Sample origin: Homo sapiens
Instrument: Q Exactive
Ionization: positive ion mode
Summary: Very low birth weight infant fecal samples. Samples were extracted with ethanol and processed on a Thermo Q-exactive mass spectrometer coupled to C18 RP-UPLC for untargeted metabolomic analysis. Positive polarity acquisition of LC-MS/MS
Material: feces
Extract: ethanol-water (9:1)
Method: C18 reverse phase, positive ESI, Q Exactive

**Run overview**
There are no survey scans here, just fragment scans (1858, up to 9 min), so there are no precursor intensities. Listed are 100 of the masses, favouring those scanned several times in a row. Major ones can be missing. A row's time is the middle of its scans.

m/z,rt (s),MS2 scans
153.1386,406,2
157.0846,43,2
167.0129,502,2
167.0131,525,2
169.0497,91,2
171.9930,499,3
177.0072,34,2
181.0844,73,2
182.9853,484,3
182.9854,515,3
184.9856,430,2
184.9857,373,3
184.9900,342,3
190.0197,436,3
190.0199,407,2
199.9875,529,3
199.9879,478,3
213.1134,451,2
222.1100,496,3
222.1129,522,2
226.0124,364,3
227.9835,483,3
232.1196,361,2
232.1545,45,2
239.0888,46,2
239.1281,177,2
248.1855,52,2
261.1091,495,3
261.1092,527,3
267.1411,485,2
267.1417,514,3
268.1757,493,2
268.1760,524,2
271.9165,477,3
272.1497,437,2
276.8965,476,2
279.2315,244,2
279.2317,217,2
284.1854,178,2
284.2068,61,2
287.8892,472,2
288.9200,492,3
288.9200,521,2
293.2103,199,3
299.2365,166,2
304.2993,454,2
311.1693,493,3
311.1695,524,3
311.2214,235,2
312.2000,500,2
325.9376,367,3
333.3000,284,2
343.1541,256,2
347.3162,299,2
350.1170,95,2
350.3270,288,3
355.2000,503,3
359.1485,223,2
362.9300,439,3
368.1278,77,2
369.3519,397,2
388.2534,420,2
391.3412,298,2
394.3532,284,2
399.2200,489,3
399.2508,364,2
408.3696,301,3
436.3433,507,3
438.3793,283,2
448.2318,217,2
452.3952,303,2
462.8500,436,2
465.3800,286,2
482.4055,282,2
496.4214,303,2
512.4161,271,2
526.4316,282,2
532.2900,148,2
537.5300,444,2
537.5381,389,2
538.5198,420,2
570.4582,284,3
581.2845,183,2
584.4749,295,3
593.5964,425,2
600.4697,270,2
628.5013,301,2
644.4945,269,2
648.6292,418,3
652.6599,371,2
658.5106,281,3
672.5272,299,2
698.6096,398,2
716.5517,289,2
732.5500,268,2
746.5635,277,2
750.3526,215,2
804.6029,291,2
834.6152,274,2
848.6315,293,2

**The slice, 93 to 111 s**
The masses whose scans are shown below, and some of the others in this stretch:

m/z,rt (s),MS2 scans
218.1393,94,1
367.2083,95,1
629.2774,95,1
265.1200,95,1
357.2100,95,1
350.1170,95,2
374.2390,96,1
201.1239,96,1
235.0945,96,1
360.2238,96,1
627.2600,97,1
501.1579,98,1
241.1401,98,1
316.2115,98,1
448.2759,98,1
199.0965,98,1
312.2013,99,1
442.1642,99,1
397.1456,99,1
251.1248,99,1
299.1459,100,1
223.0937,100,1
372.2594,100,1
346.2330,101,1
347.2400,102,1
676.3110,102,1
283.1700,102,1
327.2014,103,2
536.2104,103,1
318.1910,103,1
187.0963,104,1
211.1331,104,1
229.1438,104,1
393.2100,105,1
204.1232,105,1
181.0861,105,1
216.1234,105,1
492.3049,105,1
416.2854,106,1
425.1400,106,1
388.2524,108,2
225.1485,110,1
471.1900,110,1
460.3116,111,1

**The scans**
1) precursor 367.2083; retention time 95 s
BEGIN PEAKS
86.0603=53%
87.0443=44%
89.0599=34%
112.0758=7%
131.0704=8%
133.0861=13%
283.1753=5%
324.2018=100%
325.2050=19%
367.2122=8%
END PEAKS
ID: Losses from the precursor: HNCO to 324.2018. Low-mass fragments fit 89.0599 C4H9O2+, 87.0443 C4H7O2+, 86.0603 C4H8NO+. Often a marker: 89.0599 (polyethylene glycol unit); isomers are possible.

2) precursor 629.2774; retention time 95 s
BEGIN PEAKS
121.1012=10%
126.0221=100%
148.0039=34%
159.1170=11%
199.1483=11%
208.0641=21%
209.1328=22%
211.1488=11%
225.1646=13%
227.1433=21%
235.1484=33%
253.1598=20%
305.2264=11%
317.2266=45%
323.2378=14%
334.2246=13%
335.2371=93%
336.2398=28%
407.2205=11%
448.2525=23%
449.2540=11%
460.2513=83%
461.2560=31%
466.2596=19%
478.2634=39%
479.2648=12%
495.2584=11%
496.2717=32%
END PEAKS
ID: Best ion formula, uncertain: C26H49N2O11S2+.
Peaks:
- m/z 460.2513 C23H40O7S+•
- m/z 407.2205 C18H35N2O6S+
- m/z 227.1433 C16H19O+
- m/z 225.1646 C17H21+
- m/z 211.1488 C16H19+
- m/z 208.0641 C7H14NO4S+
- m/z 199.1483 C15H19+
- m/z 159.1170 C12H15+
- m/z 126.0221 C2H8NO3S+
- m/z 121.1012 C9H13+

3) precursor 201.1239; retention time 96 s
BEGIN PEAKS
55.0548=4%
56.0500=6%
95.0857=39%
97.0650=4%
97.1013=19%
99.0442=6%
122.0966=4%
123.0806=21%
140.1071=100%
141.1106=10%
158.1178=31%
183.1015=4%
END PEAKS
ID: Composition C9H17N2O3+; not identified further. This scan alone may not settle the call.
Peaks:
- m/z 158.1178 C8H16NO2+ loss of HNCO
- m/z 140.1071 C8H14NO+ loss of CH3NO2
- m/z 123.0806 C8H11O+ loss of CH6N2O2
- m/z 122.0966 C8H12N+ loss of CH5NO3
- m/z 99.0442 C5H7O2+
- m/z 97.1013 C7H13+
- m/z 97.0650 C6H9O+
- m/z 95.0857 C7H11+
- m/z 56.0500 C3H6N+
- m/z 55.0548 C4H7+

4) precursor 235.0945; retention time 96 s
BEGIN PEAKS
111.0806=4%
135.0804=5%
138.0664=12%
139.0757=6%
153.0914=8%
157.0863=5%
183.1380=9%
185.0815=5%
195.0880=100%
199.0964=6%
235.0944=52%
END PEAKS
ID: Best ion formula, uncertain: C11H16NaO4+. This scan alone may not settle the call. Some main peaks are unassigned, so the spectrum may be mixed.

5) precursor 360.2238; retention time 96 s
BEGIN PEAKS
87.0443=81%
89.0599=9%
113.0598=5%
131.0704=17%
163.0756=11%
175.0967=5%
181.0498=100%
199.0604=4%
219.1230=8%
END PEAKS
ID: Best ion formula, uncertain: C14H34NO9+.
Peaks:
- m/z 181.0498 C9H9O4+
- m/z 175.0967 C8H15O4+
- m/z 163.0756 C10H11O2+
- m/z 131.0704 C6H11O3+
- m/z 113.0598 C6H9O2+
- m/z 89.0599 C4H9O2+
- m/z 87.0443 C4H7O2+

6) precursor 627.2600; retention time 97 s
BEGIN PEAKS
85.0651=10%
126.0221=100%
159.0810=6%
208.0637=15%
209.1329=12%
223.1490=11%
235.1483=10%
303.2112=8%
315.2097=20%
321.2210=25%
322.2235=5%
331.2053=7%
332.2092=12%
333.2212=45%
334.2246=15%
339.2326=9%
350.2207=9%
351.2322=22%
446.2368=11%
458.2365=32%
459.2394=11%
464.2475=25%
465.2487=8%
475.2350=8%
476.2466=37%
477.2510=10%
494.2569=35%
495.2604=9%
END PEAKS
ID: Ion C26H47N2O11S2+, likely [M+NH4]+ of C26H43NO11S2; structure open.
Peaks:
- m/z 476.2466 C22H38NO10+
- m/z 208.0637 C7H14NO4S+
- m/z 159.0810 C11H11O+
- m/z 126.0221 C2H8NO3S+
- m/z 85.0651 C5H9O+

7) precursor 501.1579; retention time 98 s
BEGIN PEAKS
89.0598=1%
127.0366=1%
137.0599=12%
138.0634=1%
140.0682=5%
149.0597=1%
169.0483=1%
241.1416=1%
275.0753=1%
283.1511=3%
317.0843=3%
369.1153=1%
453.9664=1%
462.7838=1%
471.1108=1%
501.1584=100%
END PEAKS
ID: Tentatively Kelampayoside A, COc1cc(OC2OC(COC3OCC(O)(CO)C3O)C(O)C(O)C2O)cc(OC)c1OC or a related isomer (C20H30O13, [M+Na]+).
Peaks:
- m/z 501.1584 precursor
- m/z 471.1108 C18H24NaO13+ loss of C2H6
- m/z 369.1153 C15H22NaO9+
- m/z 317.0843 C11H18NaO9+
- m/z 283.1511 C13H24NaO5+
- m/z 241.1416 C11H22NaO4+
- m/z 169.0483 C6H10NaO4+
- m/z 149.0597 C9H9O2+
- m/z 137.0599 C8H9O2+
- m/z 127.0366 C4H8NaO3+
- m/z 89.0598 C4H9O2+
Structure candidates for C20H30O13 [M+Na]+, most likely first:
- Kelampayoside A, COc1cc(OC2OC(COC3OCC(O)(CO)C3O)C(O)C(O)C2O)cc(OC)c1OC, p=7%
- COc1cc(OC2OC(COC3OCC(O)C(O)C3O)C(O)C(O)C2O)cc(OC)c1OC, p=4%
- something else, p=89%

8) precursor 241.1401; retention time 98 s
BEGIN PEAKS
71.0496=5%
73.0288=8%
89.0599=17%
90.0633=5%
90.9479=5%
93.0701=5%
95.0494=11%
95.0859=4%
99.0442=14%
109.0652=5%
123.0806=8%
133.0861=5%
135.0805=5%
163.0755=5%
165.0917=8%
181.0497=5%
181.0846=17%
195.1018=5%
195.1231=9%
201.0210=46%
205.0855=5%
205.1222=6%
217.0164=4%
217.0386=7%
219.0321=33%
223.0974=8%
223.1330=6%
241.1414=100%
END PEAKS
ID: Low-mass fragments fit 89.0599 C4H9O2+, 73.0288 C3H5O2+, 71.0496 C4H7O+. Often a marker: 89.0599 (polyethylene glycol unit); isomers are possible.

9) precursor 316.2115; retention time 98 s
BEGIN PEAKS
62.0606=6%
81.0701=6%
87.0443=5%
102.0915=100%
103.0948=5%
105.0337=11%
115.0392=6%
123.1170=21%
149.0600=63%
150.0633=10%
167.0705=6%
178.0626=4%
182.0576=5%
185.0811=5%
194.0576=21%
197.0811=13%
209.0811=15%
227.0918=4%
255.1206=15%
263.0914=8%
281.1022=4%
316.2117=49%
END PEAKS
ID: Ion C16H30NO5+, likely [M+H]+ of C16H29NO5; structure open. This scan alone may not settle the call.
Peaks:
- m/z 316.2117 precursor
- m/z 185.0811 C9H13O4+
- m/z 167.0705 C9H11O3+
- m/z 149.0600 C9H9O2+
- m/z 123.1170 C9H15+
- m/z 115.0392 C5H7O3+
- m/z 105.0337 C7H5O+
- m/z 102.0915 C5H12NO+
- m/z 87.0443 C4H7O2+
- m/z 81.0701 C6H9+
- m/z 62.0606 C2H8NO+
Structure candidates for C16H29NO5 [M+H]+, most likely first:
- COC(=O)CCC(=O)OCCN1C(C)(C)CC(O)CC1(C)C, p=40%
- C=C(CC(=O)OC)OOCCN1C(C)(C)CC(O)CC1(C)C, p=4%
- something else, p=56%

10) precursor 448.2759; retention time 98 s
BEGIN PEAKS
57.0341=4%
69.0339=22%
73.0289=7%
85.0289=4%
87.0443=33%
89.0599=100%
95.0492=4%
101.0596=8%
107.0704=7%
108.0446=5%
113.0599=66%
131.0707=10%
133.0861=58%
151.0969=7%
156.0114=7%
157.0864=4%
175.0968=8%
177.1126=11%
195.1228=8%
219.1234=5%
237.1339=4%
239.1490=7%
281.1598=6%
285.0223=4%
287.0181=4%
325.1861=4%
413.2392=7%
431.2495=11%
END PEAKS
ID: Losses from the precursor: NH3 to 431.2495. Low-mass fragments fit 107.0704 C4H11O3+, 89.0599 C4H9O2+, 87.0443 C4H7O2+, 73.0289 C3H5O2+, 69.0339 C4H5O+. Often a marker: 89.0599 (polyethylene glycol unit); isomers are possible.

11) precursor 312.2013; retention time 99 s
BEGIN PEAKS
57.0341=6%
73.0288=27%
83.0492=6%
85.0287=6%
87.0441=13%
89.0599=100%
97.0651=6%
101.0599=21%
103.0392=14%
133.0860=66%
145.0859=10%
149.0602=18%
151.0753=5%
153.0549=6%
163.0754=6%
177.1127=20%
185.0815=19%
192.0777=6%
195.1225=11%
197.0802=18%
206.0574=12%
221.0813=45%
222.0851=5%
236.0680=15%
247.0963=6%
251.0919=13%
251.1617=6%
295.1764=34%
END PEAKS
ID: Ion C13H30NO7+, likely [M+NH4]+ of C13H26O7; structure open. This scan alone may not settle the call.
Peaks:
- m/z 295.1764 C13H27O7+ loss of NH3
- m/z 195.1225 C8H19O5+
- m/z 177.1127 C8H17O4+
- m/z 163.0754 C10H11O2+
- m/z 153.0549 C8H9O3+
- m/z 151.0753 C9H11O2+
- m/z 149.0602 C9H9O2+
- m/z 145.0859 C7H13O3+
- m/z 133.0860 C6H13O3+
- m/z 103.0392 C4H7O3+
- m/z 101.0599 C5H9O2+
- m/z 97.0651 C6H9O+
- m/z 89.0599 C4H9O2+
- m/z 87.0441 C4H7O2+
- m/z 85.0287 C4H5O2+
- m/z 83.0492 C5H7O+
- m/z 73.0288 C3H5O2+
- m/z 57.0341 C3H5O+
Structure candidates for C13H26O7 [M+NH4]+, most likely first:
- CC(=O)COCCOCCOCCOCCOCCO, p=21%
- something else, p=79%

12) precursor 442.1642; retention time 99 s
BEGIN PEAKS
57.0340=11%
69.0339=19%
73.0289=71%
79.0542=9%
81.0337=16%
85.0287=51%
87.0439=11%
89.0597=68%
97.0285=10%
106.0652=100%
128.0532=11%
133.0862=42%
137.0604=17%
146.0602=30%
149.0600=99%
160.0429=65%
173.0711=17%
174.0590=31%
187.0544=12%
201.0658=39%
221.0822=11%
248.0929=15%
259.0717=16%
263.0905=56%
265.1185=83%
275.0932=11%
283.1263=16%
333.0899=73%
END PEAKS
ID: Ion C19H28N3O7S+, likely [M+H]+ of C19H27N3O7S; structure open. This scan alone may not settle the call.
Peaks:
- m/z 333.0899 C16H17N2O4S+
- m/z 283.1263 C17H19N2S+
- m/z 265.1185 C13H17N2O4+
- m/z 259.0717 C13H11N2O4+
- m/z 248.0929 C13H14NO4+
- m/z 221.0822 C12H13O4+
- m/z 201.0658 C11H9N2O2+
- m/z 174.0590 C7H12NO2S+
- m/z 173.0711 C10H9N2O+
- m/z 160.0429 C6H10NO2S+
- m/z 149.0600 C9H9O2+
- m/z 146.0602 C9H8NO+
- m/z 137.0604 C8H9O2+
- m/z 133.0862 C6H13O3+
- m/z 128.0532 C6H10NS+
- m/z 106.0652 C7H8N+
- m/z 97.0285 C5H5O2+
- m/z 89.0597 C4H9O2+
- m/z 87.0439 C4H7O2+
- m/z 85.0287 C4H5O2+
- m/z 81.0337 C5H5O+
- m/z 79.0542 C6H7+
- m/z 73.0289 C3H5O2+
- m/z 69.0339 C4H5O+
- m/z 57.0340 C3H5O+
Structure candidates for C19H27N3O7S [M+H]+, most likely first:
- CC1(C)SC(C(NC(=O)C(N)c2ccccc2)C(=O)OCC(O)CO)NC1C(=O)O (in silico), p=13%
- something else, p=87%

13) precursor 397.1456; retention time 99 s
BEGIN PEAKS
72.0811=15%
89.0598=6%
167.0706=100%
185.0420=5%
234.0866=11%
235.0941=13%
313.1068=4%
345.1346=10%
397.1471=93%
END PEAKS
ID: Tentatively Dihydrosyringin, COc1cc(CCCO)cc(OC)c1OC1OC(CO)C(O)C(O)C1O or a related isomer (C17H26O9, [M+Na]+).
Peaks:
- m/z 397.1471 precursor
- m/z 235.0941 C11H16NaO4+
- m/z 234.0866 C11H15NaO4+•
- m/z 185.0420 C6H10NaO5+
- m/z 167.0706 C9H11O3+
- m/z 89.0598 C4H9O2+
Structure candidates for C17H26O9 [M+Na]+, most likely first:
- Dihydrosyringin, COc1cc(CCCO)cc(OC)c1OC1OC(CO)C(O)C(O)C1O, p=41%
- something else, p=59%

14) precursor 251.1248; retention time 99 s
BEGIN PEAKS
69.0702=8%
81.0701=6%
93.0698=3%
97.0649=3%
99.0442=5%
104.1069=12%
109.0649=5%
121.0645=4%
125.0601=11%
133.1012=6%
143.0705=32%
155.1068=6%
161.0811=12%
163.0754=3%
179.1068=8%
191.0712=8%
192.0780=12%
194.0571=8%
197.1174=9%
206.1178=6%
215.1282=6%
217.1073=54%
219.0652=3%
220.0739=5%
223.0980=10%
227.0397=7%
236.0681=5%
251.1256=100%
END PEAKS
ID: Ion C12H20NaO4+, likely [M+Na]+ of C12H20O4; structure open.

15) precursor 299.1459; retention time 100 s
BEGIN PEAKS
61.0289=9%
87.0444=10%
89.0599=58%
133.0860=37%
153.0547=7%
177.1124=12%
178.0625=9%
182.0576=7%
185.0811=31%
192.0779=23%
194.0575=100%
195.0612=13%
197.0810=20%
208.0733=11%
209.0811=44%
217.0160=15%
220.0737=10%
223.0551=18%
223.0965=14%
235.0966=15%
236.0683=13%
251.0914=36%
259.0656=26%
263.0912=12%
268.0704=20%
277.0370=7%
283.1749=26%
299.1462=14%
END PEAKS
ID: Best ion formula, uncertain: C13H24NaO6+. This scan alone may not settle the call.

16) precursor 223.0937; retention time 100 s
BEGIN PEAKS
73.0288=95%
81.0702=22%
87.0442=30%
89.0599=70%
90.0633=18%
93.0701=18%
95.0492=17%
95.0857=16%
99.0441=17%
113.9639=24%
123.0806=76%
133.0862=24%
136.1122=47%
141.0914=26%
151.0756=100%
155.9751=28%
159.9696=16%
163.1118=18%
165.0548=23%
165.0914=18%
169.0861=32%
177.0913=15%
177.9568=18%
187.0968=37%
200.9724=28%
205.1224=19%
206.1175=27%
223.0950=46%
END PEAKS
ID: Ion C10H16NaO4+, likely [M+Na]+ of C10H16O4; structure open. This scan alone may not settle the call.
Peaks:
- m/z 223.0950 precursor
- m/z 187.0968 C9H15O4+ loss of CHNa
- m/z 169.0861 C9H13O3+ loss of CH3NaO
- m/z 165.0914 C10H13O2+
- m/z 151.0756 C9H11O2+
- m/z 141.0914 C8H13O2+ loss of C2H3NaO2
- m/z 133.0862 C6H13O3+ loss of C4H3NaO
- m/z 123.0806 C8H11O+
- m/z 99.0441 C5H7O2+
- m/z 95.0857 C7H11+
- m/z 95.0492 C6H7O+
- m/z 93.0701 C7H9+
- m/z 89.0599 C4H9O2+
- m/z 87.0442 C4H7O2+
- m/z 81.0702 C6H9+
- m/z 73.0288 C3H5O2+

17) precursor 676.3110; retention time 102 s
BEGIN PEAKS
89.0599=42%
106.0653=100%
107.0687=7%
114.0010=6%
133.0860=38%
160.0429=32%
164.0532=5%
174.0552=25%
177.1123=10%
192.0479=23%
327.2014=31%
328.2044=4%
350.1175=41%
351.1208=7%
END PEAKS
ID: Low-mass fragments fit 106.0653 C7H8N+, 89.0599 C4H9O2+. Often a marker: 89.0599 (polyethylene glycol unit); isomers are possible.

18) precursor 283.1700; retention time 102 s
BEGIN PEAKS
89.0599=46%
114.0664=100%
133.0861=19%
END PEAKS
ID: Best ion formula, uncertain: C19H23O2+. The call may need more than this one scan.

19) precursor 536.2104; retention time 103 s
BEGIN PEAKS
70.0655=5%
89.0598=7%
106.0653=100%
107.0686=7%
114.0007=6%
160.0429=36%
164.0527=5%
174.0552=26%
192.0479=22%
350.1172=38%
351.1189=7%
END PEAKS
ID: Ion C25H34N3O8S+, likely [M+H]+ of C25H33N3O8S; structure open.
Peaks:
- m/z 350.1172 C16H20N3O4S+
- m/z 192.0479 C10H10NOS+
- m/z 174.0552 C10H8NO2+
- m/z 164.0527 C9H10NS+
- m/z 160.0429 C6H10NO2S+
- m/z 114.0007 C4H4NOS+
- m/z 106.0653 C7H8N+
- m/z 89.0598 C4H9O2+
- m/z 70.0655 C4H8N+

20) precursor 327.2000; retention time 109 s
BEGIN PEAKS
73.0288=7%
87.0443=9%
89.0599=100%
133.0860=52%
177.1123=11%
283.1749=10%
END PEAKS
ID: Tentatively heptaethylene glycol, OCCOCCOCCOCCOCCOCCOCCO (C14H30O8, [M+H]+). Class: Organooxygen compounds.
Peaks:
- m/z 283.1749 C12H27O7+ loss of C2H4O
- m/z 177.1123 C8H17O4+
- m/z 133.0860 C6H13O3+
- m/z 89.0599 C4H9O2+
- m/z 87.0443 C4H7O2+
- m/z 73.0288 C3H5O2+
Structure candidates for C14H30O8 [M+H]+, most likely first:
- heptaethylene glycol, OCCOCCOCCOCCOCCOCCOCCO, p=58%
- something else, p=42%

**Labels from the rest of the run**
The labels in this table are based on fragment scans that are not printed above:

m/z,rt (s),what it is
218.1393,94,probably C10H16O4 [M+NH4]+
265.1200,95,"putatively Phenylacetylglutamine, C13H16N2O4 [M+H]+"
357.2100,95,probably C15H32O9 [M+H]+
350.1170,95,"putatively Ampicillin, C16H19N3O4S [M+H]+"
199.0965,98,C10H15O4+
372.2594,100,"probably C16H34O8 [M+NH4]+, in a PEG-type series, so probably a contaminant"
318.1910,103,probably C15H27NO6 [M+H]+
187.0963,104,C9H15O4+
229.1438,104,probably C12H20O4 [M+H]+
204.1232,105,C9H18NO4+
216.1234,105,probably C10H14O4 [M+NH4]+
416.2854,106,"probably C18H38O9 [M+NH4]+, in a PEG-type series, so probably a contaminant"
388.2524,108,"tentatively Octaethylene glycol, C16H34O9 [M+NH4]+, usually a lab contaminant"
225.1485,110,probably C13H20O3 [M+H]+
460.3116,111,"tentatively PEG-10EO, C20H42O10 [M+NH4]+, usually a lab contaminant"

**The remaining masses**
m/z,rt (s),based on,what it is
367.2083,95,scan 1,not assigned
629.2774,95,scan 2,tentatively C26H49N2O11S2+
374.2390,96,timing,probably [M+NH4]+ of the molecule that gives 357.2100 (C15H32O9)
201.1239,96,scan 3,probably C9H17N2O3+
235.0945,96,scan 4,tentatively C11H16NaO4+ (the spectrum may be mixed)
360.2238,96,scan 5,tentatively C14H34NO9+
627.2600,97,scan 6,probably C26H43NO11S2 [M+NH4]+
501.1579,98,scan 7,"tentatively Kelampayoside A or an isomer, C20H30O13 [M+Na]+"
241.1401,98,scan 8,not assigned
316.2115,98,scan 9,probably C16H29NO5 [M+H]+
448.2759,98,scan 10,not assigned
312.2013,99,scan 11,probably C13H26O7 [M+NH4]+
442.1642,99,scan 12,probably C19H27N3O7S [M+H]+
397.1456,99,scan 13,"tentatively Dihydrosyringin or an isomer, C17H26O9 [M+Na]+"
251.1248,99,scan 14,probably C12H20O4 [M+Na]+
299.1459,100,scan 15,tentatively C13H24NaO6+
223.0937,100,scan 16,probably C10H16O4 [M+Na]+
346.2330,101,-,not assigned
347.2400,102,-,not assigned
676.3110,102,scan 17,not assigned
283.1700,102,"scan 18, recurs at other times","tentatively C19H23O2+ (perhaps background, or a peak's tail)"
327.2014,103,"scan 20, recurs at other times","tentatively heptaethylene glycol, C14H30O8 [M+H]+, usually a lab contaminant (perhaps background, or a peak's tail)"
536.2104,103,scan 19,probably C25H33N3O8S [M+H]+
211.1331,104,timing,probably [M+H-H2O]+ of the molecule that gives 229.1438 (C12H20O4)
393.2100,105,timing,"probably [M+Na]+ of the molecule that gives 388.2524 (tentatively Octaethylene glycol), usually a lab contaminant"
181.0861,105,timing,probably [M+H-H2O]+ of the molecule that gives 216.1234 (C10H14O4)
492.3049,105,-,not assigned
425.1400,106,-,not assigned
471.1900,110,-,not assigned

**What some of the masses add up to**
- At 95 s, 2 masses probably come from one molecule, C15H32O9: 357.2100 [M+H]+ and 374.2390 [M+NH4]+.
- At 104 s, 2 masses probably come from one molecule, C12H20O4: 229.1438 [M+H]+ and 211.1331 [M+H-H2O]+.
- At 105 s, 2 masses probably come from one molecule, C10H14O4: 216.1234 [M+NH4]+ and 181.0861 [M+H-H2O]+.
- At 108 s, 2 masses probably come from one molecule, tentatively Octaethylene glycol (C16H34O9), usually a lab contaminant: 388.2524 [M+NH4]+ and 393.2100 [M+Na]+.